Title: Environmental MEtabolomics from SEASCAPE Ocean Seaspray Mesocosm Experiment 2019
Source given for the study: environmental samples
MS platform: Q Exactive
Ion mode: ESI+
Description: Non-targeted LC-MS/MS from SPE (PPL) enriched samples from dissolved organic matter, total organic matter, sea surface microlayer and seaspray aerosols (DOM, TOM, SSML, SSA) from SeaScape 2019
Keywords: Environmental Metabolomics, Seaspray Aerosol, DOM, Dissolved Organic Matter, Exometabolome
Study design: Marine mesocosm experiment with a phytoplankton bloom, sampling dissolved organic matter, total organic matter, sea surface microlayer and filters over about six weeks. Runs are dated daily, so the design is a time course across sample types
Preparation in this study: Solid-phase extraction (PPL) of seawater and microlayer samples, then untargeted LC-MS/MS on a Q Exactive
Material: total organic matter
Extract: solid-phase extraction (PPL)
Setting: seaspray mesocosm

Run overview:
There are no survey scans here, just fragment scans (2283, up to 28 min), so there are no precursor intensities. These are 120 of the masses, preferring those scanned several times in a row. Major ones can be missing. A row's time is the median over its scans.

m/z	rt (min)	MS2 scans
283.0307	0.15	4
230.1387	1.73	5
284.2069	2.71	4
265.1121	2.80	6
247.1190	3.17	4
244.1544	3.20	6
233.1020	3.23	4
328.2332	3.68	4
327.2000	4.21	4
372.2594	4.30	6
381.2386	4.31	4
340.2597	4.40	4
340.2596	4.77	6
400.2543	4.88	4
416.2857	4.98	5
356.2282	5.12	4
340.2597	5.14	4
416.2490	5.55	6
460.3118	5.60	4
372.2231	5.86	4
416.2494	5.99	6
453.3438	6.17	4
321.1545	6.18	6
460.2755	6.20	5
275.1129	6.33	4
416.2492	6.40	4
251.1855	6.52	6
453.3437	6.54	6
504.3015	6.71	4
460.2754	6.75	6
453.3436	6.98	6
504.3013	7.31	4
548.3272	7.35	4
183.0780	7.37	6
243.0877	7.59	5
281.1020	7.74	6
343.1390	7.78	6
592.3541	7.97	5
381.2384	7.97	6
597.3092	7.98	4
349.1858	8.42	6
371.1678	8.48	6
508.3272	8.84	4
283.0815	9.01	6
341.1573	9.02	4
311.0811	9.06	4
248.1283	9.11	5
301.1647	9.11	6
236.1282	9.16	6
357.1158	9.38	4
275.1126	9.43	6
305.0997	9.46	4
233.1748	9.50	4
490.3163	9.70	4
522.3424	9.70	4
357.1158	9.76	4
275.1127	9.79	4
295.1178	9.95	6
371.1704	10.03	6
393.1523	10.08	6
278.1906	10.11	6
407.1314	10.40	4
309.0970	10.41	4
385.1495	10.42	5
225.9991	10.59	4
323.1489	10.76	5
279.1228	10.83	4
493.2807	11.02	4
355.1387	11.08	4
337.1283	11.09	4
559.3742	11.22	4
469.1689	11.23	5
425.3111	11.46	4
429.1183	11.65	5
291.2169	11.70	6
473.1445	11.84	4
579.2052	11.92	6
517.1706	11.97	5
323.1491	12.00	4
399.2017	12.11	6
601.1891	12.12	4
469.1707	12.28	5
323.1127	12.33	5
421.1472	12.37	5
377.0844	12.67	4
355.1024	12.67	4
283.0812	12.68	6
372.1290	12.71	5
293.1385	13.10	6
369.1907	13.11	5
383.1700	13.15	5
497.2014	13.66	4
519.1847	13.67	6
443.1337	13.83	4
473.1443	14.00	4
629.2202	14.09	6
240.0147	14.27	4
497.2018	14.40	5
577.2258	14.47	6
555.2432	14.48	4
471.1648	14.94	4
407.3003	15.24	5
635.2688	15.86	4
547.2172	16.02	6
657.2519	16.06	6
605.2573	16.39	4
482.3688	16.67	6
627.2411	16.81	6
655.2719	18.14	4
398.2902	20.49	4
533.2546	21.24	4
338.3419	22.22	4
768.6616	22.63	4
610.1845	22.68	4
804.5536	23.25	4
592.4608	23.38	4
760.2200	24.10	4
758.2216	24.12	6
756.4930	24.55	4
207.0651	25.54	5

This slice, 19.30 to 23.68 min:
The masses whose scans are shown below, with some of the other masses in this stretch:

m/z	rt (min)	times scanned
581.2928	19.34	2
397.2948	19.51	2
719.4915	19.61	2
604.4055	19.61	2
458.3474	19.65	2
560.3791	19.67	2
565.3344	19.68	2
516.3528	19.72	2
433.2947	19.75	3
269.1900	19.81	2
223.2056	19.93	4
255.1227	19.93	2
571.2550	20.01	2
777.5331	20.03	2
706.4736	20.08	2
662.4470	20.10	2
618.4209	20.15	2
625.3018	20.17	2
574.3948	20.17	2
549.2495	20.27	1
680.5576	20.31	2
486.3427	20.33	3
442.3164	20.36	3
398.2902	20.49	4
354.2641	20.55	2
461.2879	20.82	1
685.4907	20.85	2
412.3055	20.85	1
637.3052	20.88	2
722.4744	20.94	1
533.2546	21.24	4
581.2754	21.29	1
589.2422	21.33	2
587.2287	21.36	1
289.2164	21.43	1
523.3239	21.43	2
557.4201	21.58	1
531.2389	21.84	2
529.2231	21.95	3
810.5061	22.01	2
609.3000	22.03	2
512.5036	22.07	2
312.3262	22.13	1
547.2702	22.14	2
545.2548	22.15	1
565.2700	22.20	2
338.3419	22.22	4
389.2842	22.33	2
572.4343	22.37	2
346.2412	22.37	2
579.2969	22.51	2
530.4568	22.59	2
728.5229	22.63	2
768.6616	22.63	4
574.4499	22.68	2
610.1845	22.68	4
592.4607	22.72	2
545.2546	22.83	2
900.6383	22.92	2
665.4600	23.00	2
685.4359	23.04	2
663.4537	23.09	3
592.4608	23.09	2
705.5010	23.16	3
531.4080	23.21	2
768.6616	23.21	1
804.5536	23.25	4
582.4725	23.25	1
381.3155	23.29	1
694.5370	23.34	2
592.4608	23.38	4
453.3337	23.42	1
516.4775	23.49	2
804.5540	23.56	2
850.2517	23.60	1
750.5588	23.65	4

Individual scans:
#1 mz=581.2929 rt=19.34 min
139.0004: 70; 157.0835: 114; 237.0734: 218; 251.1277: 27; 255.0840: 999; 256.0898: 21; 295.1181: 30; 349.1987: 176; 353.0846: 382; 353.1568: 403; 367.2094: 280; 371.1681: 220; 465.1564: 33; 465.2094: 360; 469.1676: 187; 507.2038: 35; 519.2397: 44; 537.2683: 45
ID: Likely formula C28H46O11 ([M+Na]+, ion C28H46NaO11+).
Peaks:
  469.1676 C20H30NaO11+
  465.2094 C22H34NaO9+
  371.1681 C16H28NaO8+
  367.2094 C18H32NaO6+
  353.1568 C16H26NaO7+
  353.0846 C14H18NaO9+
  349.1987 C18H30NaO5+
  255.0840 C10H16NaO6+
  237.0734 C10H14NaO5+
  157.0835 C6H14NaO3+
  139.0004 C4H4NaO4+

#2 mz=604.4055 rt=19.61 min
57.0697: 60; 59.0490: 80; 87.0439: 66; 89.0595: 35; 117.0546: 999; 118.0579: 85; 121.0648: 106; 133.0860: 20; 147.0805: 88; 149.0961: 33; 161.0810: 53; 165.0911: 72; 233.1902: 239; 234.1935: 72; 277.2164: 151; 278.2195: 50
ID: Likely formula C31H54O10 ([M+NH4]+, ion C31H58NO10+). Class: Benzene and substituted derivatives.
Ranked candidates for C31H54O10 [M+NH4]+:
  COC(=O)COCCOCCOCCOCCOCCOCCOCCOc1ccc(C(C)(C)CC(C)(C)C)cc1 (in silico) 0.17
  CCCCCCCCc1ccc(OCCOCCOCCOCCOCCOCCOCCOCC(=O)OC)cc1 0.10
  other 0.73
Peaks:
  277.2164 C18H29O2+
  233.1902 C16H25O+
  165.0911 C10H13O2+
  161.0810 C7H13O4+
  147.0805 C10H11O+
  121.0648 C8H9O+
  117.0546 C5H9O3+
  87.0439 C4H7O2+
  59.0490 C3H7O+
  57.0697 C4H9+

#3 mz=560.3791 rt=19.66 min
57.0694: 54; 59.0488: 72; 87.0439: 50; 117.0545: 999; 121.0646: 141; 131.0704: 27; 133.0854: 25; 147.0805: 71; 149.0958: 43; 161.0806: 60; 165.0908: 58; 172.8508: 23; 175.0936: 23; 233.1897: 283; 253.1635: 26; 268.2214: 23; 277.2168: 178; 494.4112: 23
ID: Likely formula C29H50O9 ([M+NH4]+, ion C29H54NO9+). Class: Benzene and substituted derivatives.
Ranked candidates for C29H50O9 [M+NH4]+:
  COC(=O)COCCOCCOCCOCCOCCOCCOc1ccc(C(C)(C)CC(C)(C)C)cc1 (in silico) 0.22
  CCCCCCCCc1ccc(OCCOCCOCCOCCOCCOCCOCC(=O)OC)cc1 0.04
  other 0.74
Peaks:
  277.2168 C18H29O2+
  233.1897 C16H25O+
  165.0908 C10H13O2+
  161.0806 C7H13O4+
  149.0958 C10H13O+
  147.0805 C10H11O+
  121.0646 C8H9O+
  117.0545 C5H9O3+
  87.0439 C4H7O2+
  59.0488 C3H7O+
  57.0694 C4H9+

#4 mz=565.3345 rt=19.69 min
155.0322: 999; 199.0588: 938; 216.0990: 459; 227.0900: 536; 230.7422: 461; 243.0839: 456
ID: Comes out with scan 3, and the two masses fit one molecule, C29H50O9, as [M+NH4]+ there and [M+Na]+ here. That would make the ion C29H50NaO9+.
Peaks:
  243.0839 C9H16NaO6+
  227.0900 C9H16NaO5+
  155.0322 C5H8NaO4+

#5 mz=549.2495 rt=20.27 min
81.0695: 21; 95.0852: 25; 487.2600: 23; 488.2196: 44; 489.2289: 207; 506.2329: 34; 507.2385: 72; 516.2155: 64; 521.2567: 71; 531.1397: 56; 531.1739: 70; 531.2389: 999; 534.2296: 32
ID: Likely formula C33H32N4O4 ([M+H]+, ion C33H33N4O4+). Class: Tetrapyrroles and derivatives.
Ranked candidates for C33H32N4O4 [M+H]+:
  C=Cc1c(C)c2cc3nc4c5c6[nH]c(cc7nc(cc1[nH]2)C(C)=C7CC)c(C)c6C(=O)OC5(O)C(=O)CCC4C3C 0.18
  other 0.82
Peaks:
  531.2389 C33H31N4O3+ loss of H2O
  521.2567 C32H33N4O3+ loss of CO
  507.2385 C31H31N4O3+ loss of C2H2O
  489.2289 C31H29N4O2+ loss of C2H4O2

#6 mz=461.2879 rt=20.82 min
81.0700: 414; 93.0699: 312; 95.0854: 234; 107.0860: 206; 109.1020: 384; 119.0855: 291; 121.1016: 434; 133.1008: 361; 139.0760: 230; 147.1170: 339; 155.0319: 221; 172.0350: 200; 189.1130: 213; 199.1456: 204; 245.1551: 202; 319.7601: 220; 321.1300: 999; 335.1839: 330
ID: Tentative formulas, best first: C25H42NaO6+, score 0.10. Small ions: 147.1170 C11H15+, 139.0760 C8H11O2+, 133.1008 C10H13+, 121.1016 C9H13+, 119.0855 C9H11+, 107.0860 C8H11+, 95.0854 C7H11+, 93.0699 C7H9+, 81.0700 C6H9+.

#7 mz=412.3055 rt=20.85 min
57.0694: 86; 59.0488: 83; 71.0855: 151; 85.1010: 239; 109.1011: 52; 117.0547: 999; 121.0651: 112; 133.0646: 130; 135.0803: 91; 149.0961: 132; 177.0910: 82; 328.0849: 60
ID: Composition C23H42NO5+; not identified further.
Peaks:
  177.0910 C11H13O2+
  149.0961 C10H13O+
  135.0803 C9H11O+
  133.0646 C9H9O+
  121.0651 C8H9O+
  117.0547 C5H9O3+
  109.1011 C8H13+
  85.1010 C6H13+
  71.0855 C5H11+
  59.0488 C3H7O+
  57.0694 C4H9+

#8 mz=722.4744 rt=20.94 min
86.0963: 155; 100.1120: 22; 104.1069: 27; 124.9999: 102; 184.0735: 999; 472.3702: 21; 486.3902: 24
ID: Fragments are those of a phosphatidylcholine. Mass fits PC 32:6, C40H68NO8P, as [M+H]+. Only the total of carbons and double bonds is known.
Peaks:
  184.0735 C5H15NO4P+
  124.9999 C2H6O4P+
  86.0963 C5H12N+

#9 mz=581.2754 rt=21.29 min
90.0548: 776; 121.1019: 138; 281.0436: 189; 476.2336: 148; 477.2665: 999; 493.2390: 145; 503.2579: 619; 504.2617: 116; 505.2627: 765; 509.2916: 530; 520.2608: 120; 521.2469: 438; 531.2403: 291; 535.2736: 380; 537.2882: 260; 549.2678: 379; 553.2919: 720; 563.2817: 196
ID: Likely formula C34H36N4O5 ([M+H]+, ion C34H37N4O5+). Class: Tetrapyrroles and derivatives. This scan alone may not settle the call.
Ranked candidates for C34H36N4O5 [M+H]+:
  C=CC1=C(C)C2=CC3=NC(C4C(=O)OC(=O)c5c4[nH]c(c5C)C=c4[nH]c(c(C)c4CC)=CC1=N2)C(CCC(=O)OC)C3C 0.25
  C=Cc1c2[nH]c(c1C)C=c1[nH]c(c(C)c1C=C)=Cc1[nH]c(c(CCC(=O)O)c1C)C=C1NC(=C2)C(C)(O)C12CCC(=O)O2 0.07
  C=Cc1c(C)c2cc3nc(c(CC(=O)O)c4nc(cc5[nH]c(cc1[nH]2)c(C)c5CC)C(C)=C4C(=O)O)C(CCC=O)C3C 0.04
  C=Cc1c2[nH]c(c1C)C=C1NC(=C3c4[nH]c(c(C)c4C(=O)C3C(=O)O)C=c3[nH]c(c(C)c3CC)=C2)C(CCC(=O)O)C1C 0.04
  other 0.60
Peaks:
  531.2403 C33H31N4O3+
  520.2608 C33H34N3O3+ loss of CH3NO2
  509.2916 C32H37N4O2+ loss of C2O3
  503.2579 C33H33N3O2+•
  476.2336 C31H30N3O2+
  281.0436 C16H9O5+
  121.1019 C9H13+
  90.0548 C3H8NO2+

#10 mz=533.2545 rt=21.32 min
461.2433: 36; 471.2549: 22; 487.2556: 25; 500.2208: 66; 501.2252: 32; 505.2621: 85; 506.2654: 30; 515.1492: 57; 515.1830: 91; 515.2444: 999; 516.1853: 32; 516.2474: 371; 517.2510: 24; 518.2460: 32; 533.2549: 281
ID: Ion formula probably C33H33N4O3+.
Peaks:
  533.2549 precursor
  515.2444 C33H31N4O2+ loss of H2O

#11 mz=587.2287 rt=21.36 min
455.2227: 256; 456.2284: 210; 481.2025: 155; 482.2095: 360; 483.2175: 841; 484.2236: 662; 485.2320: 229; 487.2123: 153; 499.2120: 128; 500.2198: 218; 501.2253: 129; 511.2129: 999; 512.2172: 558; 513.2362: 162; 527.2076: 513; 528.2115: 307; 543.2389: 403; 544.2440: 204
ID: Ion formula probably C35H31N4O5+. This scan alone may not settle the call.
Ranked candidates for C35H30N4O5 [M+H]+:
  C=CC1=C(C)c2cc3[nH]c(c(C=CC(=O)O)c3C)c3c4nc(cc5[nH]c(cc1n2)c(C)c5C=C)C(C)=C4C(=O)C3C(=O)OC 0.27
  other 0.73
Peaks:
  543.2389 C34H31N4O3+ loss of CO2
  527.2076 C33H27N4O3+ loss of C2H4O2
  511.2129 C33H27N4O2+ loss of C2H4O3
  499.2120 C32H27N4O2+ loss of C3H4O3
  487.2123 C31H27N4O2+
  485.2320 C32H29N4O+

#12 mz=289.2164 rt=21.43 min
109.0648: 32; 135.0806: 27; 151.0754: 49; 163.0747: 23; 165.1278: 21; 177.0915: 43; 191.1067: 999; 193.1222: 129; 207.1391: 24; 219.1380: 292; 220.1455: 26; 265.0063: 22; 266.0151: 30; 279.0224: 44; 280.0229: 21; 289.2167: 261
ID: Composition C19H29O2+; not identified further.
Peaks:
  289.2167 precursor
  219.1380 C14H19O2+ loss of C5H10
  193.1222 C12H17O2+ loss of C7H12
  191.1067 C12H15O2+ loss of C7H14
  177.0915 C11H13O2+
  151.0754 C9H11O2+

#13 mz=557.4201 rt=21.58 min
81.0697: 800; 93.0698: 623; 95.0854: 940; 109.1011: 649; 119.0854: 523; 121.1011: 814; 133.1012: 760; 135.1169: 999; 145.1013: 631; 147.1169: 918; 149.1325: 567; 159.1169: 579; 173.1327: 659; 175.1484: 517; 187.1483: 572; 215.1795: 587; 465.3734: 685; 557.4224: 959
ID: Composition C35H57O5+; not identified further.
Peaks:
  557.4224 precursor
  465.3734 C32H49O2+ loss of C3H8O3
  215.1795 C16H23+
  187.1483 C14H19+
  175.1484 C13H19+
  173.1327 C13H17+
  159.1169 C12H15+
  149.1325 C11H17+
  147.1169 C11H15+
  145.1013 C11H13+
  135.1169 C10H15+
  133.1012 C10H13+
  121.1011 C9H13+
  119.0854 C9H11+
  109.1011 C8H13+
  95.0854 C7H11+
  93.0698 C7H9+
  81.0697 C6H9+

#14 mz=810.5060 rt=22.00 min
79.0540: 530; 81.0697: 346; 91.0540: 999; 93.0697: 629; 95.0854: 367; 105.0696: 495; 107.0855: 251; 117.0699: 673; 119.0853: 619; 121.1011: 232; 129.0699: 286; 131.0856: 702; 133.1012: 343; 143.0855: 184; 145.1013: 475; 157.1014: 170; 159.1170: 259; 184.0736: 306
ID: Composition C47H73NO8P+; not identified further. Class: Glycerophospholipids.
Peaks:
  184.0736 C5H15NO4P+
  159.1170 C12H15+
  157.1014 C12H13+
  145.1013 C11H13+
  143.0855 C11H11+
  133.1012 C10H13+
  131.0856 C10H11+
  129.0699 C10H9+
  121.1011 C9H13+
  119.0853 C9H11+
  117.0699 C9H9+
  107.0855 C8H11+
  105.0696 C8H9+
  95.0854 C7H11+
  93.0697 C7H9+
  91.0540 C7H7+
  81.0697 C6H9+
  79.0540 C6H7+

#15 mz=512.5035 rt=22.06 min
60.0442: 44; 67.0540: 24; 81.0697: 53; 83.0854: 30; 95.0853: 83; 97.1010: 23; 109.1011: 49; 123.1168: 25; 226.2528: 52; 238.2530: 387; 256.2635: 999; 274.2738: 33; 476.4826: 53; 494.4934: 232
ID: Likely formula C32H65NO3 ([M+H]+, ion C32H66NO3+). Class: Sphingolipids.
Peaks:
  494.4934 C32H64NO2+ loss of H2O
  476.4826 C32H62NO+ loss of 2 H2O
  256.2635 C16H34NO+
  238.2530 C16H32N+
  226.2528 C15H32N+
  109.1011 C8H13+
  95.0853 C7H11+
  81.0697 C6H9+
  60.0442 C2H6NO+

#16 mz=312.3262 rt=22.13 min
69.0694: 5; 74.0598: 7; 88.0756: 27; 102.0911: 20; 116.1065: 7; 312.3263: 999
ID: Likely formula C20H41NO ([M+H]+, ion C20H42NO+). Class: Fatty Acyls.
Ranked candidates for C20H41NO [M+H]+:
  Icosanamide, CCCCCCCCCCCCCCCCCCCC(N)=O 0.50
  3,7,11,15-tetramethylhexadecanamide, CC(C)CCCC(C)CCCC(C)CCCC(C)CC(N)=O 0.04
  other 0.46
Peaks:
  312.3263 precursor
  116.1065 C6H14NO+
  102.0911 C5H12NO+
  88.0756 C4H10NO+
  74.0598 C3H8NO+
  69.0694 C5H9+

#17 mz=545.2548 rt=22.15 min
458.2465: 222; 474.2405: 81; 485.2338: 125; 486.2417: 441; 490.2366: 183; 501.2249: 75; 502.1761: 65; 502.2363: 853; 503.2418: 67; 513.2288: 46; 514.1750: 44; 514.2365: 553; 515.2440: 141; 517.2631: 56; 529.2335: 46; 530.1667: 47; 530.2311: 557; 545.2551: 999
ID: Ion formula probably C34H33N4O3+. Another ion of the same compound would help confirm this.
Peaks:
  545.2551 precursor
  530.2311 C33H30N4O3+•
  515.2440 C33H31N4O2+ loss of CH2O
  514.2365 C33H30N4O2+•
  513.2288 C33H29N4O2+ loss of CH4O
  490.2366 C33H32NO3+ loss of CHN3
  485.2338 C32H29N4O+ loss of C2H4O2

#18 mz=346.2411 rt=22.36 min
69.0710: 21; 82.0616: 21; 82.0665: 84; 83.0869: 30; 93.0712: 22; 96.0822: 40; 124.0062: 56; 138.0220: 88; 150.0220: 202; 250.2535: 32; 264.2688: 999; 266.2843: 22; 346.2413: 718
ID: Composition C18H36NO3S+; not identified further.
Peaks:
  346.2413 precursor
  264.2688 C18H34N+ loss of H2O3S
  150.0220 C4H8NO3S+
  138.0220 C3H8NO3S+
  124.0062 C2H6NO3S+

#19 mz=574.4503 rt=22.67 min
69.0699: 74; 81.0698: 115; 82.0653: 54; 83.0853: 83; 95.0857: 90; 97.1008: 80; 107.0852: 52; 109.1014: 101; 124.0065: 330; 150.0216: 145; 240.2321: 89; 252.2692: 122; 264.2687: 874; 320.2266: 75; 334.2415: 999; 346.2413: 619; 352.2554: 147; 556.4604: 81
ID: Likely formula C32H63NO5S ([M+H]+, ion C32H64NO5S+). Class: Fatty Acyls.
Ranked candidates for C32H63NO5S [M+H]+:
  CCCCCCCCCCCCCC=CC(O)C(CS(=O)(=O)O)NC(=O)CCCCCCCCCCCCC 0.43
  CCCCCC=CCCCCCCCC(=O)NC(CS(=O)(=O)O)C(O)CCCCCCCCCCCCCC 0.04
  other 0.53
Peaks:
  346.2413 C18H36NO3S+
  334.2415 C17H36NO3S+
  320.2266 C16H34NO3S+
  264.2687 C18H34N+
  252.2692 C17H34N+
  240.2321 C15H30NO+
  150.0216 C4H8NO3S+
  124.0065 C2H6NO3S+
  109.1014 C8H13+
  107.0852 C8H11+
  97.1008 C7H13+
  95.0857 C7H11+
  83.0853 C6H11+
  82.0653 C5H8N+
  81.0698 C6H9+
  69.0699 C5H9+

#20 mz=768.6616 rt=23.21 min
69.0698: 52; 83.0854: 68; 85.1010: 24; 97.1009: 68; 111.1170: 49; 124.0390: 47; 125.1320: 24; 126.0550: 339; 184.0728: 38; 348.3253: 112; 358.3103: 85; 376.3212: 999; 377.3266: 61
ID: Ion formula probably C48H86N3O4+.
Peaks:
  376.3212 C24H42NO2+
  358.3103 C24H40NO+
  348.3253 C23H42NO+
  126.0550 C6H8NO2+
  124.0390 C6H6NO2+
  111.1170 C8H15+
  97.1009 C7H13+
  83.0854 C6H11+
  69.0698 C5H9+

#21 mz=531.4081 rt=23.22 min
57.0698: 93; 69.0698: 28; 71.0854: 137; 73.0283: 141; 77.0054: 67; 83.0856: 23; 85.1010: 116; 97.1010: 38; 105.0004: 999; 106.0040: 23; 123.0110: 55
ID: [M+H]+ of C30H58O5S; probably CCCCCCCCCCCCOC(=O)CCSCCC(=O)OCCCCCCC(O)CCCCC or a near isomer. Class: Carboxylic acids and derivatives.
Peaks:
  123.0110 C3H7O3S+
  105.0004 C3H5O2S+
  85.1010 C6H13+
  77.0054 C2H5OS+
  73.0283 C3H5O2+
  71.0854 C5H11+
  57.0698 C4H9+

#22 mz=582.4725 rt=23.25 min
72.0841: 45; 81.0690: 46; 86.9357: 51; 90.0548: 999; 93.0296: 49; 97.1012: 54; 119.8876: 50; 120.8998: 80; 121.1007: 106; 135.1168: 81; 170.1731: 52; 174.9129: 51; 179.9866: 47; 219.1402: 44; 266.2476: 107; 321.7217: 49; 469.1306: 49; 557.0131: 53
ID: Ion formula probably C34H64NO6+.
Peaks:
  266.2476 C17H32NO+
  135.1168 C10H15+
  121.1007 C9H13+
  97.1012 C7H13+
  90.0548 C3H8NO2+
  81.0690 C6H9+

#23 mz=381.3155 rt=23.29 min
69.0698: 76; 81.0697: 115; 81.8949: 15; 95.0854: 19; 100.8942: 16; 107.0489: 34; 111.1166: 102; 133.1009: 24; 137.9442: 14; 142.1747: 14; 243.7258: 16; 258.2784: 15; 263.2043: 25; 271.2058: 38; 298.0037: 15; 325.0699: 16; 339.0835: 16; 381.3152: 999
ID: Composition C27H41O+; not identified further. Class: Steroids and steroid derivatives.
Ranked candidates for C27H40O [M+H]+:
  CC(C)CC=CC(C)C1CCC2C3C(=O)C=C4C=CCCC4(C)C3CCC12C (in silico) 0.11
  CC(C)=CCCC(C)C1CCC2C3C=CC4=CC(=O)CCC4(C)C3CCC12C 0.04
  other 0.85
Peaks:
  381.3152 precursor
  271.2058 C19H27O+
  133.1009 C10H13+
  111.1166 C8H15+
  107.0489 C7H7O+
  95.0854 C7H11+
  81.0697 C6H9+
  69.0698 C5H9+

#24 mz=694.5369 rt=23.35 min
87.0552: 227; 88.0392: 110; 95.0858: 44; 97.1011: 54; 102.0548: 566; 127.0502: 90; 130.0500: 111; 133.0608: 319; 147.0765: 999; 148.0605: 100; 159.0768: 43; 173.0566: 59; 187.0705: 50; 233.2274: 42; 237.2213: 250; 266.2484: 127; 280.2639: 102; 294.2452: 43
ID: Small ions: 148.0605 C5H10NO4+, 147.0765 C5H11N2O3+, 130.0500 C5H8NO3+, 127.0502 C5H7N2O2+, 102.0548 C4H8NO2+, 97.1011 C7H13+, 88.0392 C3H6NO2+, 87.0552 C3H7N2O+.

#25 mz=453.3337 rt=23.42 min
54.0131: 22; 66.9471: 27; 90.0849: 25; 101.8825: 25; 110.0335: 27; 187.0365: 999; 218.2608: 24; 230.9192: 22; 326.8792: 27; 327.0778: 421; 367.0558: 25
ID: Likely formula C28H46O3 ([M+Na]+, ion C28H46NaO3+). Another ion of the same compound would help confirm this.
Peaks:
  187.0365 C9H8NaO3+

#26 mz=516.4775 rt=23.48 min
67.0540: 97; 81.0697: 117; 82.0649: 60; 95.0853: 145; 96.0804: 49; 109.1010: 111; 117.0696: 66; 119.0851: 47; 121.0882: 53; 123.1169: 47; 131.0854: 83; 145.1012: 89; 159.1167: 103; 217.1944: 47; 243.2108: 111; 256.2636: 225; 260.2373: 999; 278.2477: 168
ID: Probably Cer 34:3;O2, C34H63NO3, as [M+H-H2O]+.
Peaks:
  278.2477 C18H32NO+
  260.2373 C18H30N+
  256.2636 C16H34NO+
  243.2108 C18H27+
  217.1944 C16H25+
  159.1167 C12H15+
  145.1012 C11H13+
  131.0854 C10H11+
  123.1169 C9H15+
  119.0851 C9H11+
  117.0696 C9H9+
  109.1010 C8H13+
  96.0804 C6H10N+
  95.0853 C7H11+
  82.0649 C5H8N+
  81.0697 C6H9+
  67.0540 C5H7+

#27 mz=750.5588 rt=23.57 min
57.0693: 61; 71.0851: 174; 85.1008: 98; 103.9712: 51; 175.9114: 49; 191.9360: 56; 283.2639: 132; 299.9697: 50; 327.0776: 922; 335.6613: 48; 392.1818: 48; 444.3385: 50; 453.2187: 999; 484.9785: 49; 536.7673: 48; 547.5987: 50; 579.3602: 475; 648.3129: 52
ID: Small ions: 85.1008 C6H13+, 71.0851 C5H11+, 57.0693 C4H9+.

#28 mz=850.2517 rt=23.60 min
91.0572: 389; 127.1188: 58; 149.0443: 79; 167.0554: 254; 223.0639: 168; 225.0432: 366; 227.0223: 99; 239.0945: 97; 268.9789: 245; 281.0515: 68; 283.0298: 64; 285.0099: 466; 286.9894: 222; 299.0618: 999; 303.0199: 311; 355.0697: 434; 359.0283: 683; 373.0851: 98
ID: Reads as siloxane background ion.

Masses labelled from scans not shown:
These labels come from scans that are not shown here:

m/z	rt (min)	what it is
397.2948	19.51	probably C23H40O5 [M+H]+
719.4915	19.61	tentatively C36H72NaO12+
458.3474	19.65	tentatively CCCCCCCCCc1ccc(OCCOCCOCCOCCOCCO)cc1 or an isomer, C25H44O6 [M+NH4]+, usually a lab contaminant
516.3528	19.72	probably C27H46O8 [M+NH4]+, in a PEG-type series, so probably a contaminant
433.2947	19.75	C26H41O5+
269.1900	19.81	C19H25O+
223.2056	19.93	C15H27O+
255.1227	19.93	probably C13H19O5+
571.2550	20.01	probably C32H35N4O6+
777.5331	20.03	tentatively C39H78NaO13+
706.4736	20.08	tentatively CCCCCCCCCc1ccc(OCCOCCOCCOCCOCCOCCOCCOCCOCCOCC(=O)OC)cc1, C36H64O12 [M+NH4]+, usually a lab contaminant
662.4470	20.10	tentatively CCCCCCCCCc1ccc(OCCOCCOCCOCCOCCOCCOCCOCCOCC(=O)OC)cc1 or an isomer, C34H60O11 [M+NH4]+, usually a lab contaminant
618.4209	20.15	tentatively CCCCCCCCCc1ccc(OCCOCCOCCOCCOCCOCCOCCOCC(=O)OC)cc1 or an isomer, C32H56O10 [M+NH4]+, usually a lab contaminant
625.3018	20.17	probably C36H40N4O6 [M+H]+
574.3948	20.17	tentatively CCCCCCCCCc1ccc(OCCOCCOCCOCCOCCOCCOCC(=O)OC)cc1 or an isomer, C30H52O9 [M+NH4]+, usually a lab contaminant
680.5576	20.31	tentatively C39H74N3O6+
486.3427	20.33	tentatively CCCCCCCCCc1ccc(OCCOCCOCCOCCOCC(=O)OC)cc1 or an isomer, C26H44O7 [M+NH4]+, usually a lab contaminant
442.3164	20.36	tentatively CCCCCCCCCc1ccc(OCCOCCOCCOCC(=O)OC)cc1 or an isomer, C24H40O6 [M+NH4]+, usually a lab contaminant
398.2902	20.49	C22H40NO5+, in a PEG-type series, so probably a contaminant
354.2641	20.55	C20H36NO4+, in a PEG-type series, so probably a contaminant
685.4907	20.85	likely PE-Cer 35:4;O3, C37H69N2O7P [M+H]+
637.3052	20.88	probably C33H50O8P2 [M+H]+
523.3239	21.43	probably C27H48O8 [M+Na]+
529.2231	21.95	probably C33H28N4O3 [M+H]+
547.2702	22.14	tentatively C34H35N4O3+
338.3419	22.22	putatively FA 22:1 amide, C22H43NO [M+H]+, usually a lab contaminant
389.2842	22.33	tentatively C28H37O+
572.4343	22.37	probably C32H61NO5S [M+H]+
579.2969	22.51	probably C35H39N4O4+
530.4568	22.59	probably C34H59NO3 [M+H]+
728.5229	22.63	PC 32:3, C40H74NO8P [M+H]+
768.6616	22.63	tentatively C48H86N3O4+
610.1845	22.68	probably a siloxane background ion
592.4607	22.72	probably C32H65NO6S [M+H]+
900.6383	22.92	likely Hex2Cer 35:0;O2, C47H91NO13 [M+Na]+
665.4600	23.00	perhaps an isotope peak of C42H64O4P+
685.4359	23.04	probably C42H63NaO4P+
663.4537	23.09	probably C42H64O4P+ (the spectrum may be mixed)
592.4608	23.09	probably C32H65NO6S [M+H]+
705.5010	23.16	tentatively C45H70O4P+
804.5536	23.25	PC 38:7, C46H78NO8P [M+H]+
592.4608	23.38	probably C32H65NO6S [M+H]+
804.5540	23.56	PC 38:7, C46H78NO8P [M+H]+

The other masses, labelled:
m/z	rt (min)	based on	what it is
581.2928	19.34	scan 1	probably C28H46O11 [M+Na]+
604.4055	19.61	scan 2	probably C31H54O10 [M+NH4]+, in a PEG-type series, so probably a contaminant
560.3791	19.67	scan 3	probably C29H50O9 [M+NH4]+, in a PEG-type series, so probably a contaminant
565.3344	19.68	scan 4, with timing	probably [M+Na]+ of the molecule that gives 560.3791 (C29H50O9), in a PEG-type series, so probably a contaminant
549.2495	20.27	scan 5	probably C33H32N4O4 [M+H]+
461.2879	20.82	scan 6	no label
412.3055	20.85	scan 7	C23H42NO5+
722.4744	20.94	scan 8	PC 32:6, C40H68NO8P [M+H]+
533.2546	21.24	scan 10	tentatively C33H33N4O3+
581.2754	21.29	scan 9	probably C34H36N4O5 [M+H]+
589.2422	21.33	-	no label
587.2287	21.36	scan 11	tentatively C35H31N4O5+
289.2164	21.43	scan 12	C19H29O2+
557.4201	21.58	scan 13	C35H57O5+
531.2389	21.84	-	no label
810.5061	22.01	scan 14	C47H73NO8P+
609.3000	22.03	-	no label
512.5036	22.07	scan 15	probably C32H65NO3 [M+H]+
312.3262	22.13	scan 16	probably C20H41NO [M+H]+
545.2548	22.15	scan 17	tentatively C34H33N4O3+
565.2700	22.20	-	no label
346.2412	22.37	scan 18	C18H36NO3S+
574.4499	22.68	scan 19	probably C32H63NO5S [M+H]+
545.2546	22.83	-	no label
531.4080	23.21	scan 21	likely CCCCCCCCCCCCOC(=O)CCSCCC(=O)OCCCCCCC(O)CCCCC or an isomer, C30H58O5S [M+H]+, usually a lab contaminant
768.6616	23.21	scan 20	tentatively C48H86N3O4+
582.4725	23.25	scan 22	tentatively C34H64NO6+
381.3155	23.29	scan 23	C27H41O+
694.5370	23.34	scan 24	no label
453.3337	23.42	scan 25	probably C28H46O3 [M+Na]+
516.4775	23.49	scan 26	likely Cer 34:3;O2, C34H63NO3 [M+H-H2O]+
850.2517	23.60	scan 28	probably a siloxane background ion
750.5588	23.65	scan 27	no label

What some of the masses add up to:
- At 19.67 min, 2 masses probably come from one molecule, C29H50O9, in a PEG-type series, so probably a contaminant: 560.3791 [M+NH4]+ and 565.3344 [M+Na]+.